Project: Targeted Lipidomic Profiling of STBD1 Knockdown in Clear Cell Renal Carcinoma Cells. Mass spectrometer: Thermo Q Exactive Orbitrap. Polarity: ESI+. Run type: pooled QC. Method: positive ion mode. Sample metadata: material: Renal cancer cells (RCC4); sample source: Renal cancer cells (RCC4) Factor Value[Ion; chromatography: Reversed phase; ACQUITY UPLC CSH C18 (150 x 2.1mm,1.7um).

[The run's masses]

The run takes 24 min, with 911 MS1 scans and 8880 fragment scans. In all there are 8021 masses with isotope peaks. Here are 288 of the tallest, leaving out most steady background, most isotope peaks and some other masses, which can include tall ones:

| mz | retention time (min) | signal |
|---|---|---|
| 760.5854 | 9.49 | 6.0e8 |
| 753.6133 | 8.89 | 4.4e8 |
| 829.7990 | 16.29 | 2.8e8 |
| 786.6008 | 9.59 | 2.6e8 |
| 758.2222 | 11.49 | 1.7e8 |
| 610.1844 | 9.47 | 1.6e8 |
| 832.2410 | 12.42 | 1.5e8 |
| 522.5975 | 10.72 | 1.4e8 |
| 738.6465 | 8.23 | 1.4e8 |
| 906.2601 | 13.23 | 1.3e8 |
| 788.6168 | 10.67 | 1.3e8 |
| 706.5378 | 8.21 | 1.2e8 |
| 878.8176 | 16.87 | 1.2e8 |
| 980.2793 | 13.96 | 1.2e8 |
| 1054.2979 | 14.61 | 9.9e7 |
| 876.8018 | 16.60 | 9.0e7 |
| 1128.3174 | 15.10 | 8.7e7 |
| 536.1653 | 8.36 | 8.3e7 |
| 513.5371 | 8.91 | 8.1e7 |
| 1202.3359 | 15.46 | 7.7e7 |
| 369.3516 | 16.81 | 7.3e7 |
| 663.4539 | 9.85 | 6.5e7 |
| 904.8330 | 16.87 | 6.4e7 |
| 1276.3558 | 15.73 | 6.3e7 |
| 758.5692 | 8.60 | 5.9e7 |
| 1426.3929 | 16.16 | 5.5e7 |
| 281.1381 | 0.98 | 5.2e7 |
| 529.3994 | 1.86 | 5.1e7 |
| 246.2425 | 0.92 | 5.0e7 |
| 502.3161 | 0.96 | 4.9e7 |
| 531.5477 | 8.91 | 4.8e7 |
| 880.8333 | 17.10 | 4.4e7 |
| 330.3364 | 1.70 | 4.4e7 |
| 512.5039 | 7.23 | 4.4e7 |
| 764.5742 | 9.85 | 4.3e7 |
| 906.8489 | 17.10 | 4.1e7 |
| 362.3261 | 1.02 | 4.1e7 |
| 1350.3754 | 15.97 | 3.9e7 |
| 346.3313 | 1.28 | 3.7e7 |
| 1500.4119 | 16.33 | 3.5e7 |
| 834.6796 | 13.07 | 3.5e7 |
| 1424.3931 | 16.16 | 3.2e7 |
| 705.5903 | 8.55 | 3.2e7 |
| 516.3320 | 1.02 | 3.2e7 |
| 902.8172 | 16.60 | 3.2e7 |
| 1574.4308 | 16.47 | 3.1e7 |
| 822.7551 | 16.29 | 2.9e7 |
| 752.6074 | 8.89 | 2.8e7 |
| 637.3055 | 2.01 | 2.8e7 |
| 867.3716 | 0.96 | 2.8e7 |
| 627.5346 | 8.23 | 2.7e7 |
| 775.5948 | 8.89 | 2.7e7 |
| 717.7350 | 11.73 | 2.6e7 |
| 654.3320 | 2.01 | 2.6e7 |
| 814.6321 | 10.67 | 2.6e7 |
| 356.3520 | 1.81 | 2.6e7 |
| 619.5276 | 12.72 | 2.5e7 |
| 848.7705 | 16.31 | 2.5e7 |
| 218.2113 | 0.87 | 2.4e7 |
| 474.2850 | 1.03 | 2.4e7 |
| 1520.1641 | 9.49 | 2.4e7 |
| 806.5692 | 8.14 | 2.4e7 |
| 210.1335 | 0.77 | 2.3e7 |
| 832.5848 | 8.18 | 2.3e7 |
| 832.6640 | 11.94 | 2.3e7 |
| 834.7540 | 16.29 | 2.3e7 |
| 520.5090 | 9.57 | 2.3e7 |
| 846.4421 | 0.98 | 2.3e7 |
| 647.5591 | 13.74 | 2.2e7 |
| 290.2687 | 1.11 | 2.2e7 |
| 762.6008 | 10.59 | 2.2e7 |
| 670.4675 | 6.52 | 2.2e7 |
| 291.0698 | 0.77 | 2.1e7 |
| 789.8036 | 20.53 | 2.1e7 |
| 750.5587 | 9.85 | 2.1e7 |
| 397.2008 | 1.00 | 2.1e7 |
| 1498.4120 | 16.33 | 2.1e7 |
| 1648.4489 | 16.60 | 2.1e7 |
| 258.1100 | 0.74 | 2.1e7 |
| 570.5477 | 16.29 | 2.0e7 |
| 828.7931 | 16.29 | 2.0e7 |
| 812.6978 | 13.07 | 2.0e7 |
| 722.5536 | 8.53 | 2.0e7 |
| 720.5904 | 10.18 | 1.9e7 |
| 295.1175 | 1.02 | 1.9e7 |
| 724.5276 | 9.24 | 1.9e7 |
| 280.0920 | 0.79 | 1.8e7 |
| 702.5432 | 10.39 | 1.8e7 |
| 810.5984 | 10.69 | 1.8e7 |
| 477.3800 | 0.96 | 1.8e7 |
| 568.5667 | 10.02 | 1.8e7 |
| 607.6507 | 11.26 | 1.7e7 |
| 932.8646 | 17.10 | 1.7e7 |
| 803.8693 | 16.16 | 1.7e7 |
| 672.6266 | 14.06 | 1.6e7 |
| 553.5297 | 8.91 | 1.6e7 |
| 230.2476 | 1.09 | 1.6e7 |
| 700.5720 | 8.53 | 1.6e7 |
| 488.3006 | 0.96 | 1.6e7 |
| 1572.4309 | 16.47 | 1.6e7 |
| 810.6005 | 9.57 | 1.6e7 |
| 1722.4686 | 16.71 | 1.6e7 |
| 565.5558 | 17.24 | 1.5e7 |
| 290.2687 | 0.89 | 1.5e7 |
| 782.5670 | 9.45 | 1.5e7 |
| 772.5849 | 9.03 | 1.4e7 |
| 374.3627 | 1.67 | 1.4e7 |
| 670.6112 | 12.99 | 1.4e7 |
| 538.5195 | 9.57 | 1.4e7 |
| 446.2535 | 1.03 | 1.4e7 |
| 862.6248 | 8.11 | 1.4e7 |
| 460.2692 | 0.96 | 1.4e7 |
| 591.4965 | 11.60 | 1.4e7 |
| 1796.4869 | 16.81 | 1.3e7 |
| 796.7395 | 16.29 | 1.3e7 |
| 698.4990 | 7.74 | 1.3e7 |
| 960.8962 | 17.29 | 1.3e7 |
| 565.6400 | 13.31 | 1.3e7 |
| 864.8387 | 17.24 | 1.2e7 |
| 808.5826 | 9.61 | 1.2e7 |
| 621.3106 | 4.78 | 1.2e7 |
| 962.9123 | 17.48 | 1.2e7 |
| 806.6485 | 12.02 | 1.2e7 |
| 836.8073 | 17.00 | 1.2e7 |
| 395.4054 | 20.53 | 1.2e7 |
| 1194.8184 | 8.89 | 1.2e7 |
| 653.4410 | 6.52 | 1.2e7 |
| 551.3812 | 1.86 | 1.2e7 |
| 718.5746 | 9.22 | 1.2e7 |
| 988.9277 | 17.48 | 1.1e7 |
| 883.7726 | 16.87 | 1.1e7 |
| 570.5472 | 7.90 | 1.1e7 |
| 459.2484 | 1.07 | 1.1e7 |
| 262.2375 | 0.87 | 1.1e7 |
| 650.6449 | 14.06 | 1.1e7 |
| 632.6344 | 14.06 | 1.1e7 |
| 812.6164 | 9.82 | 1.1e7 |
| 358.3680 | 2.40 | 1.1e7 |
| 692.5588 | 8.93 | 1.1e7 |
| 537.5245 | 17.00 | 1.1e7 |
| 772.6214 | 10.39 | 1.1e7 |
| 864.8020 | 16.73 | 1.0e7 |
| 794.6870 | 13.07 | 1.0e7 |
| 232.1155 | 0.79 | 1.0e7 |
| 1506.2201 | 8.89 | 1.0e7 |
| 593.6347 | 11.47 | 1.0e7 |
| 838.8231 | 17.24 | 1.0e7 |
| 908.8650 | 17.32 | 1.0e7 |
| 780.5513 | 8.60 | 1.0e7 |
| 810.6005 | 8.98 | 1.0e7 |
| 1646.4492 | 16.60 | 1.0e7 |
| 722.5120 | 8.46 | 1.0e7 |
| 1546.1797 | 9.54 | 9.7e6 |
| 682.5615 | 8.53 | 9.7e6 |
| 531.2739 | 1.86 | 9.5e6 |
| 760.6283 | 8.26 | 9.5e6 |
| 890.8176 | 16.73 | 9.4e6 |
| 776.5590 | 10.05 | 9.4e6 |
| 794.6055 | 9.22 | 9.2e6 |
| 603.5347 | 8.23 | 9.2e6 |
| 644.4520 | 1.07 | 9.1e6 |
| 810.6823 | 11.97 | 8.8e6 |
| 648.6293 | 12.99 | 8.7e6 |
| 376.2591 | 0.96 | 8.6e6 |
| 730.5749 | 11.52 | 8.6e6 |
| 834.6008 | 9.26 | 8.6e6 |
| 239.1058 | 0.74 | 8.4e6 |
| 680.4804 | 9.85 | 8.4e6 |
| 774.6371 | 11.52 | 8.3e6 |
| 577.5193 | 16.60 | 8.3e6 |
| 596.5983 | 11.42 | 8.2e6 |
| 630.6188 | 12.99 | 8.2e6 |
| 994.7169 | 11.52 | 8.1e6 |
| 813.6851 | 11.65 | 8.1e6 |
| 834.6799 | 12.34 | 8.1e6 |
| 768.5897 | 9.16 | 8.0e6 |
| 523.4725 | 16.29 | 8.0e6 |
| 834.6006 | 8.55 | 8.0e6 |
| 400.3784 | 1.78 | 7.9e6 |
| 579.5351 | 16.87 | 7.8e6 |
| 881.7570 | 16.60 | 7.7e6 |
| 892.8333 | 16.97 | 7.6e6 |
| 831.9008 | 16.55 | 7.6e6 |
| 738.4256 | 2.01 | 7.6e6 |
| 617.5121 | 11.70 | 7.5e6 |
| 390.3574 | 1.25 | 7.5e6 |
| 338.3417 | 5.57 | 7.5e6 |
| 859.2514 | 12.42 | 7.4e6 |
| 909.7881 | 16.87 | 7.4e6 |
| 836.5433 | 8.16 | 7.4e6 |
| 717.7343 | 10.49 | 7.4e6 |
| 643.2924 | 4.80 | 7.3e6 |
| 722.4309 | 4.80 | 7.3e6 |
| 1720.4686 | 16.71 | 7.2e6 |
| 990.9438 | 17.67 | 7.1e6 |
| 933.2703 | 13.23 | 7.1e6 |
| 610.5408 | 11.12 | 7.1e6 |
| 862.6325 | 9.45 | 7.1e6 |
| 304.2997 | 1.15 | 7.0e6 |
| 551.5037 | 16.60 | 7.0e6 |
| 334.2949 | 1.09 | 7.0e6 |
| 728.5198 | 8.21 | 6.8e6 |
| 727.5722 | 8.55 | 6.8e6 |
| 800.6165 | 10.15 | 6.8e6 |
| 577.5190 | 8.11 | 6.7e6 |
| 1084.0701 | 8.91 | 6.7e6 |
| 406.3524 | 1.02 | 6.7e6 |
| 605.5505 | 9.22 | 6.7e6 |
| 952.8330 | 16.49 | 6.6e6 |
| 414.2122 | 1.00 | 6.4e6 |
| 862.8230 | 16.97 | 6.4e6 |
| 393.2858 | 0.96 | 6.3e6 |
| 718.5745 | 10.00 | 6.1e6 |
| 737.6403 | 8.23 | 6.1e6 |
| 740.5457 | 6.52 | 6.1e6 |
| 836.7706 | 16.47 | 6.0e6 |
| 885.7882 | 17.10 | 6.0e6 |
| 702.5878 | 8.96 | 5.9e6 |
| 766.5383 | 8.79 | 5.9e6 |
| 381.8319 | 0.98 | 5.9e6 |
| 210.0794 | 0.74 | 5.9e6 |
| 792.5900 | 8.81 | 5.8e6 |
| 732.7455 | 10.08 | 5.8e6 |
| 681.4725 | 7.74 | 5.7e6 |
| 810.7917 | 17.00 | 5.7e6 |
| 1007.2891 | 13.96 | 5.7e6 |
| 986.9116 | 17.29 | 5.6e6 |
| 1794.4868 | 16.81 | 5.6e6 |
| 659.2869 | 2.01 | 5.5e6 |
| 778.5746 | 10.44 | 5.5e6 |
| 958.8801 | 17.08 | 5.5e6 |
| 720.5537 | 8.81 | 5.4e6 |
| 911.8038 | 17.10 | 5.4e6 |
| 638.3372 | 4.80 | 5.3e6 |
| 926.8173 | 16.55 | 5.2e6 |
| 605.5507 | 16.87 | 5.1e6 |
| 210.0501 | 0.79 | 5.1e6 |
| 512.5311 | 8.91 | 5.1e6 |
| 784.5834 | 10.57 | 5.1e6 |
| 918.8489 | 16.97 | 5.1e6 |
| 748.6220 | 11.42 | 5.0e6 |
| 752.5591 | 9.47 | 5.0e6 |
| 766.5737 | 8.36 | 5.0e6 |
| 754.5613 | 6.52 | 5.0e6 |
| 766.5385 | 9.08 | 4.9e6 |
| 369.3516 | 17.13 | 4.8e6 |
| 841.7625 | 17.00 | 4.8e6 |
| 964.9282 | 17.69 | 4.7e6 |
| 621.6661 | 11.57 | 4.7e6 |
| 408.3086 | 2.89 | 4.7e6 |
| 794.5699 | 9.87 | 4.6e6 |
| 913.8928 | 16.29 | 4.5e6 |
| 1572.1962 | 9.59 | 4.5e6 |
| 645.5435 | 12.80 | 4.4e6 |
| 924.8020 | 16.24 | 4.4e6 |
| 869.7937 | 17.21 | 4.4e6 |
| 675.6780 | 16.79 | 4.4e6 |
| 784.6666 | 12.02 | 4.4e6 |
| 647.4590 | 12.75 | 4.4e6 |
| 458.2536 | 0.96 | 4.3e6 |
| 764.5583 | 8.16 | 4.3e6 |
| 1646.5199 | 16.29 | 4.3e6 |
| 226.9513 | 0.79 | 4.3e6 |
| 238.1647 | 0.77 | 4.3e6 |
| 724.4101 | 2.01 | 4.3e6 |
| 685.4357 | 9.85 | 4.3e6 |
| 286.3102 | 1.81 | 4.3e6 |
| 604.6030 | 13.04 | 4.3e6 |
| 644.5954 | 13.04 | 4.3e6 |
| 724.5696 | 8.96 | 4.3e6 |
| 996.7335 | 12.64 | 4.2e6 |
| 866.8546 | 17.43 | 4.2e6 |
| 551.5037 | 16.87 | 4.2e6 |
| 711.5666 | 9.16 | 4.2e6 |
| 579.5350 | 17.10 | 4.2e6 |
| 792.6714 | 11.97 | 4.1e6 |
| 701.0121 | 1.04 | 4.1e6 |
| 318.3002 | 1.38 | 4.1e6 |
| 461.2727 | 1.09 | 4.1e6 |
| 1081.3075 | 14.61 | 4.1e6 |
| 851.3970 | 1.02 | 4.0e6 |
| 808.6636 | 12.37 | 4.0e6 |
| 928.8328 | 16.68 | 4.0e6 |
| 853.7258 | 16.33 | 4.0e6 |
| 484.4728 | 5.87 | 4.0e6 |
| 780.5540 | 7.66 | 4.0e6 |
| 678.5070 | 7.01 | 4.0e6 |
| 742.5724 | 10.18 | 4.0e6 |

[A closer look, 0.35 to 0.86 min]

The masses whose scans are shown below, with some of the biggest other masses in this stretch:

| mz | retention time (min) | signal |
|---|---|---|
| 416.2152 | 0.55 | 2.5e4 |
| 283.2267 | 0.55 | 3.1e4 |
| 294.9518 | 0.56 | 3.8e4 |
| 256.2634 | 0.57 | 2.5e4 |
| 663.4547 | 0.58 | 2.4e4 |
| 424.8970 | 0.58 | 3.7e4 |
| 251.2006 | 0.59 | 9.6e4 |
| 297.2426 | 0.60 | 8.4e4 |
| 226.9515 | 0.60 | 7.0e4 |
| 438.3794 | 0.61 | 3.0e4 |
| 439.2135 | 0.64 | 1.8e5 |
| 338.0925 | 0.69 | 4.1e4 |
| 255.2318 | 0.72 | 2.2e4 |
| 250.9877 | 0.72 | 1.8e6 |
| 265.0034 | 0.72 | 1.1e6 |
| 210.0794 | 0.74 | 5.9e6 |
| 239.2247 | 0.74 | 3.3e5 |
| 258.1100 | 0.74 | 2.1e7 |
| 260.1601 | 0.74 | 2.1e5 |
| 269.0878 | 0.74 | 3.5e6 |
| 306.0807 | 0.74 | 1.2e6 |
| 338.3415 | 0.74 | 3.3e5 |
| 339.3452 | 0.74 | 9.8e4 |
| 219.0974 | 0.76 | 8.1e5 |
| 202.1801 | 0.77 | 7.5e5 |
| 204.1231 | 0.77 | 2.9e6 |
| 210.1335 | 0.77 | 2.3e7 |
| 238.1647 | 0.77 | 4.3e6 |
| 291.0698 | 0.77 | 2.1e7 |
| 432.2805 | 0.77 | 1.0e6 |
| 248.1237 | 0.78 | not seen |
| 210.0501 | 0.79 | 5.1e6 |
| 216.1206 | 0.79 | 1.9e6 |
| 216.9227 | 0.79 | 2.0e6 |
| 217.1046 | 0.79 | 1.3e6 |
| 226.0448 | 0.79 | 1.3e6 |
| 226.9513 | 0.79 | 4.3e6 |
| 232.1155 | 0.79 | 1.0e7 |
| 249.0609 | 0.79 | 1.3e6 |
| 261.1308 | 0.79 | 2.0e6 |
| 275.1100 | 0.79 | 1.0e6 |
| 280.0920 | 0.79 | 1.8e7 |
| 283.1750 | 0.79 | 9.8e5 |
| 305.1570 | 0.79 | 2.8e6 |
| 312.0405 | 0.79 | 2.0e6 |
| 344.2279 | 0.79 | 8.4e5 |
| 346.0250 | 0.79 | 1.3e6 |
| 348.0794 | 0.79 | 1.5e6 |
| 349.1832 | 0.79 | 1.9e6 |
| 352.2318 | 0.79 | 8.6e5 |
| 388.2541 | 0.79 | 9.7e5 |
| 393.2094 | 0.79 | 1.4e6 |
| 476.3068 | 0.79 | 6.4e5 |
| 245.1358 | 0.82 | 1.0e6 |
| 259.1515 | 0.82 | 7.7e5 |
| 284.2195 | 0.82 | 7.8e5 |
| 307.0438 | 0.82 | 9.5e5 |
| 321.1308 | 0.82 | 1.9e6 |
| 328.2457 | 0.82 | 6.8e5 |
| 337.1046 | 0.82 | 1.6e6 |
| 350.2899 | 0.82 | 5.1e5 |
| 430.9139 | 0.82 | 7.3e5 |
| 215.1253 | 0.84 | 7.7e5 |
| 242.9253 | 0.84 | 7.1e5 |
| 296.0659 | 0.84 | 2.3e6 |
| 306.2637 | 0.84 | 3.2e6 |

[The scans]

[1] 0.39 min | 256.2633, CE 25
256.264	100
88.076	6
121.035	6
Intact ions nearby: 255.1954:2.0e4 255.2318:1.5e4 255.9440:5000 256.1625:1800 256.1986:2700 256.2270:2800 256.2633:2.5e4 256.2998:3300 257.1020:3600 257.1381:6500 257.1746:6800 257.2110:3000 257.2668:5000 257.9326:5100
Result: Composition C16H34NO+; not identified further. A better scan would help confirm this. Confidence 0.90.
Peak formulas, by exact mass: 88.076 C4H10NO+ loss of C12H24 | 256.264 precursor
Structure candidates for C16H33NO [M+H]+, most likely first: Palmitamide, CCCCCCCCCCCCCCCC(N)=O, p=0.22 | other, p=0.78

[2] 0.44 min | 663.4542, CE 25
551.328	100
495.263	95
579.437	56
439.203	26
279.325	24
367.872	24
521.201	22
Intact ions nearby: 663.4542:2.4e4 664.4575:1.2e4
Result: Composition C42H64O4P+; not identified further. A better scan would help confirm this.

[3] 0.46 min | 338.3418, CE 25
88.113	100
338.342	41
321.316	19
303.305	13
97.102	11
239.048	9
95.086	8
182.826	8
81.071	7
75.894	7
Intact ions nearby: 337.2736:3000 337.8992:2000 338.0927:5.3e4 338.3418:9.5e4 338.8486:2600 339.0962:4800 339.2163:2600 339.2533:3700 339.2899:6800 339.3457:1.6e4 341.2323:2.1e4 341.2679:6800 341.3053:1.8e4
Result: Likely the lipid FA 22:1 amide (C22H43NO, [M+H]+). Confidence 0.79.
Peak formulas, by exact mass: 81.071 C6H9+ | 88.113 C5H14N+ | 95.086 C7H11+ | 97.102 C7H13+ | 321.316 C22H41O+ loss of NH3 | 338.342 precursor

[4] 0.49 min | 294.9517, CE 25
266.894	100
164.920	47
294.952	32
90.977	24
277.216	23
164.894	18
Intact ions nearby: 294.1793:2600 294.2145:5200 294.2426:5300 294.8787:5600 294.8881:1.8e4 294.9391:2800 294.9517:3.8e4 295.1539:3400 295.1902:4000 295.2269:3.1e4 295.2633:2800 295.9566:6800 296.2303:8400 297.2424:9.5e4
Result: Likely inorganic or metal-containing ion. Confidence 0.65. The spectrum may be mixed.

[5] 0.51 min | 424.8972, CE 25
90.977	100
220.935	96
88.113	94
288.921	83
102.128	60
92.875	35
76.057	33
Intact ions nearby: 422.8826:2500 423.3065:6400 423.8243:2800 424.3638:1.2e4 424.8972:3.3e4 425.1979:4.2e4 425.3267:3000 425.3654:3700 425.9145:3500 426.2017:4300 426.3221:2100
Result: Likely inorganic or metal-containing ion. Confidence 0.80. The spectrum may be mixed.

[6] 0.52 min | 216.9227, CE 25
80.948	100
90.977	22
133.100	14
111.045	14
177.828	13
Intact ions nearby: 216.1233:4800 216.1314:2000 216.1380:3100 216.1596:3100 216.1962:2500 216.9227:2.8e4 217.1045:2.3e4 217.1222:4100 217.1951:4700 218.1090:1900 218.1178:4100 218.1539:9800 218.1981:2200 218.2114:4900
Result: Likely inorganic or metal-containing ion. Confidence 0.65. The spectrum may be mixed.

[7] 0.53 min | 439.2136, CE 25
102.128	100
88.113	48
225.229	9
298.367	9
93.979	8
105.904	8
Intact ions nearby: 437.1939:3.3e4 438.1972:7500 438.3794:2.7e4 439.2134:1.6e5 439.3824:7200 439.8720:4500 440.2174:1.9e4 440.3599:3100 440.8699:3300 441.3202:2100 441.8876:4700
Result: Formula candidates: C27H27N4O2+ 0.13. By mass alone: 102.128 C6H16N+, 88.113 C5H14N+.

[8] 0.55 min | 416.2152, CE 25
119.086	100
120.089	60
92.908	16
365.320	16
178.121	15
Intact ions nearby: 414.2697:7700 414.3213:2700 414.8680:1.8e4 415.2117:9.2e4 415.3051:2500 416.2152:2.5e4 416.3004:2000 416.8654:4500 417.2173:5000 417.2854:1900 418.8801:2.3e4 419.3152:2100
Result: Composition C24H31O6+; not identified further. The selected precursor is its M+1 isotope peak. Confidence 0.94.

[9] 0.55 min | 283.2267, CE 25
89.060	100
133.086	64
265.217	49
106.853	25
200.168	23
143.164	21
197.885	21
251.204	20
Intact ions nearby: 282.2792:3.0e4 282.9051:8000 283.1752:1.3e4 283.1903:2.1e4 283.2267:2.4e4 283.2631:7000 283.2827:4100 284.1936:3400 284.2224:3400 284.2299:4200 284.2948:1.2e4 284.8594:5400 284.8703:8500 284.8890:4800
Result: Ion C17H31O3+, likely [M+H]+ of C17H30O3; structure open. A better scan would help confirm this. Confidence 0.73. The spectrum may be mixed.
Peak formulas, by exact mass: 265.217 C17H29O2+ loss of H2O

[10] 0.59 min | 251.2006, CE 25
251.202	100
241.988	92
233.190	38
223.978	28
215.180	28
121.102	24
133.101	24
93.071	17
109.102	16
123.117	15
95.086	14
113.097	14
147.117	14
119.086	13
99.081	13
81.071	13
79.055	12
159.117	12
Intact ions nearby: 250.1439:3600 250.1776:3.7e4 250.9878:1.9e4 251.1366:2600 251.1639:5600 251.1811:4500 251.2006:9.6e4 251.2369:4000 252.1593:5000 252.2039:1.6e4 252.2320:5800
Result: Composition C16H27O2+; not identified further. Confidence 0.91.
Peak formulas, by exact mass: 79.055 C6H7+ loss of C10H20O2 | 81.071 C6H9+ loss of C10H18O2 | 93.071 C7H9+ loss of C9H18O2 | 95.086 C7H11+ loss of C9H16O2 | 99.081 C6H11O+ loss of C10H16O | 109.102 C8H13+ loss of C8H14O2 | 113.097 C7H13O+ loss of C9H14O | 119.086 C9H11+ loss of C7H16O2 | 121.102 C9H13+ loss of C7H14O2 | 123.117 C9H15+ loss of C7H12O2 | 133.101 C10H13+ loss of C6H14O2 | 147.117 C11H15+ loss of C5H12O2 | 215.180 C16H23+ loss of 2 H2O | 251.202 precursor

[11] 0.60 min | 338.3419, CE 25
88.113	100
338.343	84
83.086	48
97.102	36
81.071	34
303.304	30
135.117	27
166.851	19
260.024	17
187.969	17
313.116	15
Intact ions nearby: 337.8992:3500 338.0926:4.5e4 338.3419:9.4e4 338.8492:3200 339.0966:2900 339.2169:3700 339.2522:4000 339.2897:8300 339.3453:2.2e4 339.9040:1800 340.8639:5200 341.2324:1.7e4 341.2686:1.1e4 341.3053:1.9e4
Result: Likely the lipid FA 22:1 amide (C22H43NO, [M+H]+). Confidence 0.78.
Peak formulas, by exact mass: 81.071 C6H9+ | 83.086 C6H11+ | 88.113 C5H14N+ | 97.102 C7H13+ | 135.117 C10H15+ | 338.343 precursor

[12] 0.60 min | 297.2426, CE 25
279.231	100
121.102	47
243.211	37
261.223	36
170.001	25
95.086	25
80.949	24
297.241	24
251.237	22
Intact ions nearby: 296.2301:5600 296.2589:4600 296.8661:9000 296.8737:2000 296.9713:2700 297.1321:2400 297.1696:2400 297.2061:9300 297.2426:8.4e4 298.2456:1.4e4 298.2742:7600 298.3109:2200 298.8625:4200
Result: Composition C18H33O3+; not identified further. Confidence 1.00.
Peak formulas, by exact mass: 95.086 C7H11+ | 121.102 C9H13+ loss of C9H20O3 | 243.211 C18H27+ loss of 3 H2O | 251.237 C17H31O+ loss of CH2O2 | 261.223 C18H29O+ loss of 2 H2O | 297.241 precursor

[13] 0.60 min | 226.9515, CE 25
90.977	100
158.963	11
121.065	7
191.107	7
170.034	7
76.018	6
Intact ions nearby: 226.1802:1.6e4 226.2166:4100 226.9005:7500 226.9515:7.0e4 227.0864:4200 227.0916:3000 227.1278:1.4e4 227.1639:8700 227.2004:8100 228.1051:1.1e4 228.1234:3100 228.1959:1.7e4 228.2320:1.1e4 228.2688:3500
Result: Likely salt cluster ion. Confidence 0.97.

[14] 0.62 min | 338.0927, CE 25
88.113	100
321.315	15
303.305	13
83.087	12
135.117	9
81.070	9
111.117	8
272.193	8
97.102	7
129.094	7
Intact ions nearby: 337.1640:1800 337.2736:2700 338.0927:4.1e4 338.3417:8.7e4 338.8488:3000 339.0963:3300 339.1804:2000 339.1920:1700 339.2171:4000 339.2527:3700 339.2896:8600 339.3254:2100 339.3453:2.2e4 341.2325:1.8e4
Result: By mass alone: 135.117 C10H15+, 111.117 C8H15+, 97.102 C7H13+, 88.113 C5H14N+, 81.070 C6H9+. The spectrum may be mixed.

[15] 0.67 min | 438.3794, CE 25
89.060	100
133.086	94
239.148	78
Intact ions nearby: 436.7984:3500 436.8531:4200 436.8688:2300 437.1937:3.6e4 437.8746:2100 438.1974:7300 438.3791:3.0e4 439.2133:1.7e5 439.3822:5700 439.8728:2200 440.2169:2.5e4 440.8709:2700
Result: Ion C23H52NO6+, likely [M+NH4]+ of C23H48O6; structure open. Confidence 0.92. Likely class: Organooxygen compounds.
Structure candidates for C23H48O6 [M+NH4]+, most likely first: 2-[2-[2-[2-(2-tridecoxyethoxy)ethoxy]ethoxy]ethoxy]ethanol, CCCCCCCCCCCCCOCCOCCOCCOCCOCCO, p=0.15 | CCCCCCCCCCCC(C)OCCOCCOCCOCCOCCO (in silico), p=0.05 | other, p=0.80

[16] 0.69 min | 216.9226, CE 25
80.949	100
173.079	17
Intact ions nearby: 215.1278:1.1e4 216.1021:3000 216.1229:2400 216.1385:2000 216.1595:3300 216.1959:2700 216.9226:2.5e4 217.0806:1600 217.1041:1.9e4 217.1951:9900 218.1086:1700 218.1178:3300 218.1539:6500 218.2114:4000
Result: Likely salt cluster ion: C2H2O4ClNa4+. A better scan would help confirm this. Confidence 0.95. The spectrum may be mixed.

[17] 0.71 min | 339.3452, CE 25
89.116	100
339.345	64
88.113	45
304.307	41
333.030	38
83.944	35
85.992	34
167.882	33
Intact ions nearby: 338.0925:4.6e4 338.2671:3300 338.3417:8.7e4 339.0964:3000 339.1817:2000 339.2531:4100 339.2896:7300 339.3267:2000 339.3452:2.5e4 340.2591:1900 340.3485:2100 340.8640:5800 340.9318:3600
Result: Composition C22H44NO+; not identified further. The selected precursor is its M+1 isotope peak.

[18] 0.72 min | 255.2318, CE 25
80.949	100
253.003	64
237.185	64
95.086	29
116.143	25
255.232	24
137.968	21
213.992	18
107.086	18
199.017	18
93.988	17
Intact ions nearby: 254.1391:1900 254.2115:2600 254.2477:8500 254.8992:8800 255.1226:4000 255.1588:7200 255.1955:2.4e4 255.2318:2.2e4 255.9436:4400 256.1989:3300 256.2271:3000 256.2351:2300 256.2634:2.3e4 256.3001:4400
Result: By mass alone: 95.086 C7H11+. The spectrum may be mixed.

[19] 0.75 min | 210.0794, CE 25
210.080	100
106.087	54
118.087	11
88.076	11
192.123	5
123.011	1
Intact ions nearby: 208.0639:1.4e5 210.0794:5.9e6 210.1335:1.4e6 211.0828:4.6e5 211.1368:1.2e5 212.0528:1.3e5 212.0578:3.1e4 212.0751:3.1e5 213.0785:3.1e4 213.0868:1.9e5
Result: Best ion formula, uncertain: C7H16NO4S+. Confidence 0.79.
Peak formulas, by exact mass: 88.076 C4H10NO+ loss of C3H6O3S | 106.087 C4H12NO2+ loss of C3H4O2S | 118.087 C5H12NO2+ loss of C2H4O2S | 210.080 precursor

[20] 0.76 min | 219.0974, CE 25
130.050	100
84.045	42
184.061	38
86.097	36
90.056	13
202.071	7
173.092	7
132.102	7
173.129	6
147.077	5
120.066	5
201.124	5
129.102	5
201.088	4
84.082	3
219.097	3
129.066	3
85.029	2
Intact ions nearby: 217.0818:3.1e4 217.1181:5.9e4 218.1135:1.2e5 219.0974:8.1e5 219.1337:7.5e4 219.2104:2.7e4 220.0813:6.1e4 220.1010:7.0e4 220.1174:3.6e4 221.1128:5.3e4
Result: Ion C8H15N2O5+, likely [M+H]+ of C8H14N2O5; structure open. Confidence 0.98. Likely class: Carboxylic acids and derivatives.
Peak formulas, by exact mass: 84.045 C4H6NO+ loss of C4H9NO4 | 86.097 C5H12N+ loss of C3H3NO5 | 90.056 C3H8NO2+ loss of C5H7NO3 | 120.066 C4H10NO3+ loss of C4H5NO2 | 129.102 C6H13N2O+ loss of C2H2O4 | 130.050 C5H8NO3+ loss of C3H7NO2 | 132.102 C6H14NO2+ loss of C2HNO3 | 147.077 C5H11N2O3+ loss of C3H4O2 | 173.092 C7H13N2O3+ loss of CH2O2 | 184.061 C8H10NO4+ loss of H2O + NH3 | 201.088 C8H13N2O4+ loss of H2O | 202.071 C8H12NO5+ loss of NH3 | 219.097 precursor
Structure candidates for C8H14N2O5 [M+H]+, most likely first: N-lactoylglutamine, CC(O)C(=O)NC(CCC(N)=O)C(=O)O, p=0.40 | Alanine glutamate, CC(N)C(=O)NC(CCC(=O)O)C(=O)O, p=0.13 | other, p=0.47

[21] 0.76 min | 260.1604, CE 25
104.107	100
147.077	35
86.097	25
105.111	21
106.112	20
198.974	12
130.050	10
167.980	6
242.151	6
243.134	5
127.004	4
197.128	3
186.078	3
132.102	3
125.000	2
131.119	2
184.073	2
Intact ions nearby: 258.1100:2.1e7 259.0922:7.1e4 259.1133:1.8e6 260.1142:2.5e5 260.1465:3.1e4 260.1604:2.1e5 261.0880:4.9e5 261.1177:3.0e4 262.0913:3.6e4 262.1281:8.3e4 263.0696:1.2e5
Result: Ion C11H22N3O4+, likely [M+H]+ of C11H21N3O4; structure open. Confidence 0.96. Likely class: Carboxylic acids and derivatives.
Peak formulas, by exact mass: 86.097 C5H12N+ loss of C6H10N2O4 | 104.107 C5H14NO+ loss of C6H8N2O3 | 130.050 C5H8NO3+ loss of C6H14N2O | 147.077 C5H11N2O3+ loss of C6H11NO | 242.151 C11H20N3O3+ loss of H2O

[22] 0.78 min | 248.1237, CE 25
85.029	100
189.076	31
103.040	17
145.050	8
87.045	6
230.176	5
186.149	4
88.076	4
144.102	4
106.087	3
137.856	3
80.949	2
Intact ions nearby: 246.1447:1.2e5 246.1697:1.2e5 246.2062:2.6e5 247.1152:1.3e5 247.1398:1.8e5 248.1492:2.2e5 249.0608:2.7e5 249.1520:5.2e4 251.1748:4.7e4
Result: By mass alone: 103.040 C4H7O3+, 87.045 C4H7O2+, 85.029 C4H5O2+.

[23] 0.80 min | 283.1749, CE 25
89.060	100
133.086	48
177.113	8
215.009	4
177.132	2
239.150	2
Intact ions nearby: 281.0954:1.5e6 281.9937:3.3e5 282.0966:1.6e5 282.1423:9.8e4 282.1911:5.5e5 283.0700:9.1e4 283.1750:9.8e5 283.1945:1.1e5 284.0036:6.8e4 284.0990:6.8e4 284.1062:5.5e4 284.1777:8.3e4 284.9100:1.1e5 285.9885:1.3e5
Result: [M+H]+ of Hexaethylene glycol (C12H26O7); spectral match. C(COCCOCCO)OCCOCCOCCO. Class: Organic oxygen compounds > Organooxygen compounds.
Peak formulas, by exact mass: 89.060 C4H9O2+ (*CCOCCO) | 133.086 C6H13O3+ (*CCOCCOCCO) | 177.113 C8H17O4+ (*CCOCCOCCOCCO) | 239.150 C10H23O6+ loss of C2H4O

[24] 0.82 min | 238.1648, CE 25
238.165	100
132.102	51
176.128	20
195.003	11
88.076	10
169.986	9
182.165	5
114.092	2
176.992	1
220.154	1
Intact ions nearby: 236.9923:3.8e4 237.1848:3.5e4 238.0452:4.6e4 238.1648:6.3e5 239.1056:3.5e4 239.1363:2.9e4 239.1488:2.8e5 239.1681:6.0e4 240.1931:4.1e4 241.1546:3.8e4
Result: Ion C10H24NO5+, likely [M+H]+ of C10H23NO5; structure open. Confidence 0.98.
Peak formulas, by exact mass: 88.076 C4H10NO+ loss of C6H14O4 | 114.092 C6H12NO+ | 132.102 C6H14NO2+ loss of C4H10O3 | 176.128 C8H18NO3+ loss of C2H6O2 | 238.165 precursor
Structure candidates for C10H23NO5 [M+H]+, most likely first: OCCOCCOCCN(CCO)CCO, p=0.12 | OCCOCCNCCOCCOCCO, p=0.09 | other, p=0.79

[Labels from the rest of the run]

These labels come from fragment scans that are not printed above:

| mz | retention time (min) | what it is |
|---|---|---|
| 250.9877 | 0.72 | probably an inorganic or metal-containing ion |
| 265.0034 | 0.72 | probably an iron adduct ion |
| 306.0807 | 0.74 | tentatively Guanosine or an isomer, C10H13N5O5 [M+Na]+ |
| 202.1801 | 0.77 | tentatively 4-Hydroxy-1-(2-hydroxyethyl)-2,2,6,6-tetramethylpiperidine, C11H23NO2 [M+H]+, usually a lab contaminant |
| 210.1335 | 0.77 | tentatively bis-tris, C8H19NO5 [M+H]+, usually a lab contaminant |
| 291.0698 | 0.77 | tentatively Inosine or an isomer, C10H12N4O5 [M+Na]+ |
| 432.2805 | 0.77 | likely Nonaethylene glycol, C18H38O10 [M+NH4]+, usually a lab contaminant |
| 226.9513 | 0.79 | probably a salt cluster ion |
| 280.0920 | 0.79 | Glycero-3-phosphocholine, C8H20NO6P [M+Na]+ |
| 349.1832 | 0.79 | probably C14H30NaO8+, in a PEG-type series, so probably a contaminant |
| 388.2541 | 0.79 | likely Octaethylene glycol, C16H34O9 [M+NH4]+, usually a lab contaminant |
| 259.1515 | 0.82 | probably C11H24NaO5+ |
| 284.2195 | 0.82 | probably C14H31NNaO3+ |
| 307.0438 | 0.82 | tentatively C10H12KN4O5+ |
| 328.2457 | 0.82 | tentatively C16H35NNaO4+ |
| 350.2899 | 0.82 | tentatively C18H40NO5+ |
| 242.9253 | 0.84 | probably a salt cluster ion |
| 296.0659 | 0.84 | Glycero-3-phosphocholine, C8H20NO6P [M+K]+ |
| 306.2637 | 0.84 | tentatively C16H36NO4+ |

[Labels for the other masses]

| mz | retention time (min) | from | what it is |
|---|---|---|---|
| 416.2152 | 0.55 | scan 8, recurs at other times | perhaps an isotope peak of C24H31O6+ (perhaps background, or a peak's tail) |
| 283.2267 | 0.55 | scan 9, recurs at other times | probably C17H30O3 [M+H]+ (the spectrum may be mixed) (perhaps background, or a peak's tail) |
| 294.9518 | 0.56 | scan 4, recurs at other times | probably an inorganic or metal-containing ion (perhaps background, or a peak's tail) |
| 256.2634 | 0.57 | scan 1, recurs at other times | probably C16H34NO+ (perhaps background, or a peak's tail) |
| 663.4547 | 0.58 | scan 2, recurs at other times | probably C42H64O4P+ (perhaps background, or a peak's tail) |
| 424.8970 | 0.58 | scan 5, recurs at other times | probably an inorganic or metal-containing ion (perhaps background, or a peak's tail) |
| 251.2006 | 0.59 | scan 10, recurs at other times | C16H27O2+ (perhaps background, or a peak's tail) |
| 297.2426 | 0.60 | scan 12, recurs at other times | C18H33O3+ (perhaps background, or a peak's tail) |
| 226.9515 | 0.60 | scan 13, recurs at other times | probably a salt cluster ion (perhaps background, or a peak's tail) |
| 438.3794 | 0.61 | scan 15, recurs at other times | probably C23H48O6 [M+NH4]+ (perhaps background, or a peak's tail) |
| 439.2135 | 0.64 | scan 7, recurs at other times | not assigned (perhaps background, or a peak's tail) |
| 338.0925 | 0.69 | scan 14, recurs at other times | not assigned (perhaps background, or a peak's tail) |
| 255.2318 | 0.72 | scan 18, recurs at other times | not assigned (perhaps background, or a peak's tail) |
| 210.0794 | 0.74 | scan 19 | tentatively C7H16NO4S+ |
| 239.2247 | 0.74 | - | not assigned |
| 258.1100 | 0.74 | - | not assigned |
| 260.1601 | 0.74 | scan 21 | probably C11H21N3O4 [M+H]+ |
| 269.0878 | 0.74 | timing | probably [M+H]+ of the molecule that gives 291.0698 (tentatively Inosine or an isomer) |
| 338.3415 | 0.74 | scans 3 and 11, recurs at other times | likely FA 22:1 amide, C22H43NO [M+H]+, usually a lab contaminant (perhaps background, or a peak's tail) |
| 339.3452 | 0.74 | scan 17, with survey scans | probably an isotope peak of 338.3415 |
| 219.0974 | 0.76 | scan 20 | probably C8H14N2O5 [M+H]+ |
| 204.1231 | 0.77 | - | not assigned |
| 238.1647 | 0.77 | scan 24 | probably C10H23NO5 [M+H]+ |
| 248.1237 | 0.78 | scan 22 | not assigned |
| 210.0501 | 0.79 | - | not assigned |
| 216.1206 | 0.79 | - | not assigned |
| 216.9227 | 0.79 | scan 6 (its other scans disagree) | probably an inorganic or metal-containing ion |
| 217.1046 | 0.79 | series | likely an ethoxylated polymer, one of a series 44.026 Da apart in neutral mass |
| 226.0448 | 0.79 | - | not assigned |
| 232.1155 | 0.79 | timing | probably [M+Na]+ of the molecule that gives 210.1335 (tentatively bis-tris), usually a lab contaminant |
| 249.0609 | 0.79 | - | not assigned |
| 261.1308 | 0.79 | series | likely an ethoxylated polymer, one of a series 44.026 Da apart in neutral mass |
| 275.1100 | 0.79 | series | likely an ethoxylated polymer, one of a series 44.026 Da apart in neutral mass |
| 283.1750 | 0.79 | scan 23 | putatively Hexaethylene glycol, C12H26O7 [M+H]+, usually a lab contaminant |
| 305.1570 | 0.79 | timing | probably [M+Na]+ of the molecule that gives 283.1750 (putatively Hexaethylene glycol), usually a lab contaminant |
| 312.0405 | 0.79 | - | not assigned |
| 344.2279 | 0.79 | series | likely an ethoxylated polymer, one of a series 44.026 Da apart in neutral mass |
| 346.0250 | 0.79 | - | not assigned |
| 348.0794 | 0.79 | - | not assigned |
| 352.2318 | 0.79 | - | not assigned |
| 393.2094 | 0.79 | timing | probably [M+Na]+ of the molecule that gives 388.2541 (likely Octaethylene glycol), usually a lab contaminant |
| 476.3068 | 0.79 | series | likely an ethoxylated polymer, one of a series 44.026 Da apart in neutral mass |
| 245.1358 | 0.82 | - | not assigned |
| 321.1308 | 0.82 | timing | probably [M+K]+ of the molecule that gives 283.1750 (putatively Hexaethylene glycol), usually a lab contaminant |
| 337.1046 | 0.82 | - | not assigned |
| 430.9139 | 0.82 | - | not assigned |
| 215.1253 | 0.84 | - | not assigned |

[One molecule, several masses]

- At 0.77 min, 2 masses probably come from one molecule, tentatively bis-tris (C8H19NO5), usually a lab contaminant: 210.1335 [M+H]+ and 232.1155 [M+Na]+.
- At 0.77 min, 2 masses probably come from one molecule, tentatively Inosine or an isomer (C10H12N4O5): 291.0698 [M+Na]+ and 269.0878 [M+H]+.
- At 0.79 min, 3 masses probably come from one molecule, putatively Hexaethylene glycol (C12H26O7), usually a lab contaminant: 283.1750 [M+H]+, 305.1570 [M+Na]+ and 321.1308 [M+K]+.
- At 0.79 min, 2 masses probably come from one molecule, likely Octaethylene glycol (C16H34O9), usually a lab contaminant: 388.2541 [M+NH4]+ and 393.2094 [M+Na]+.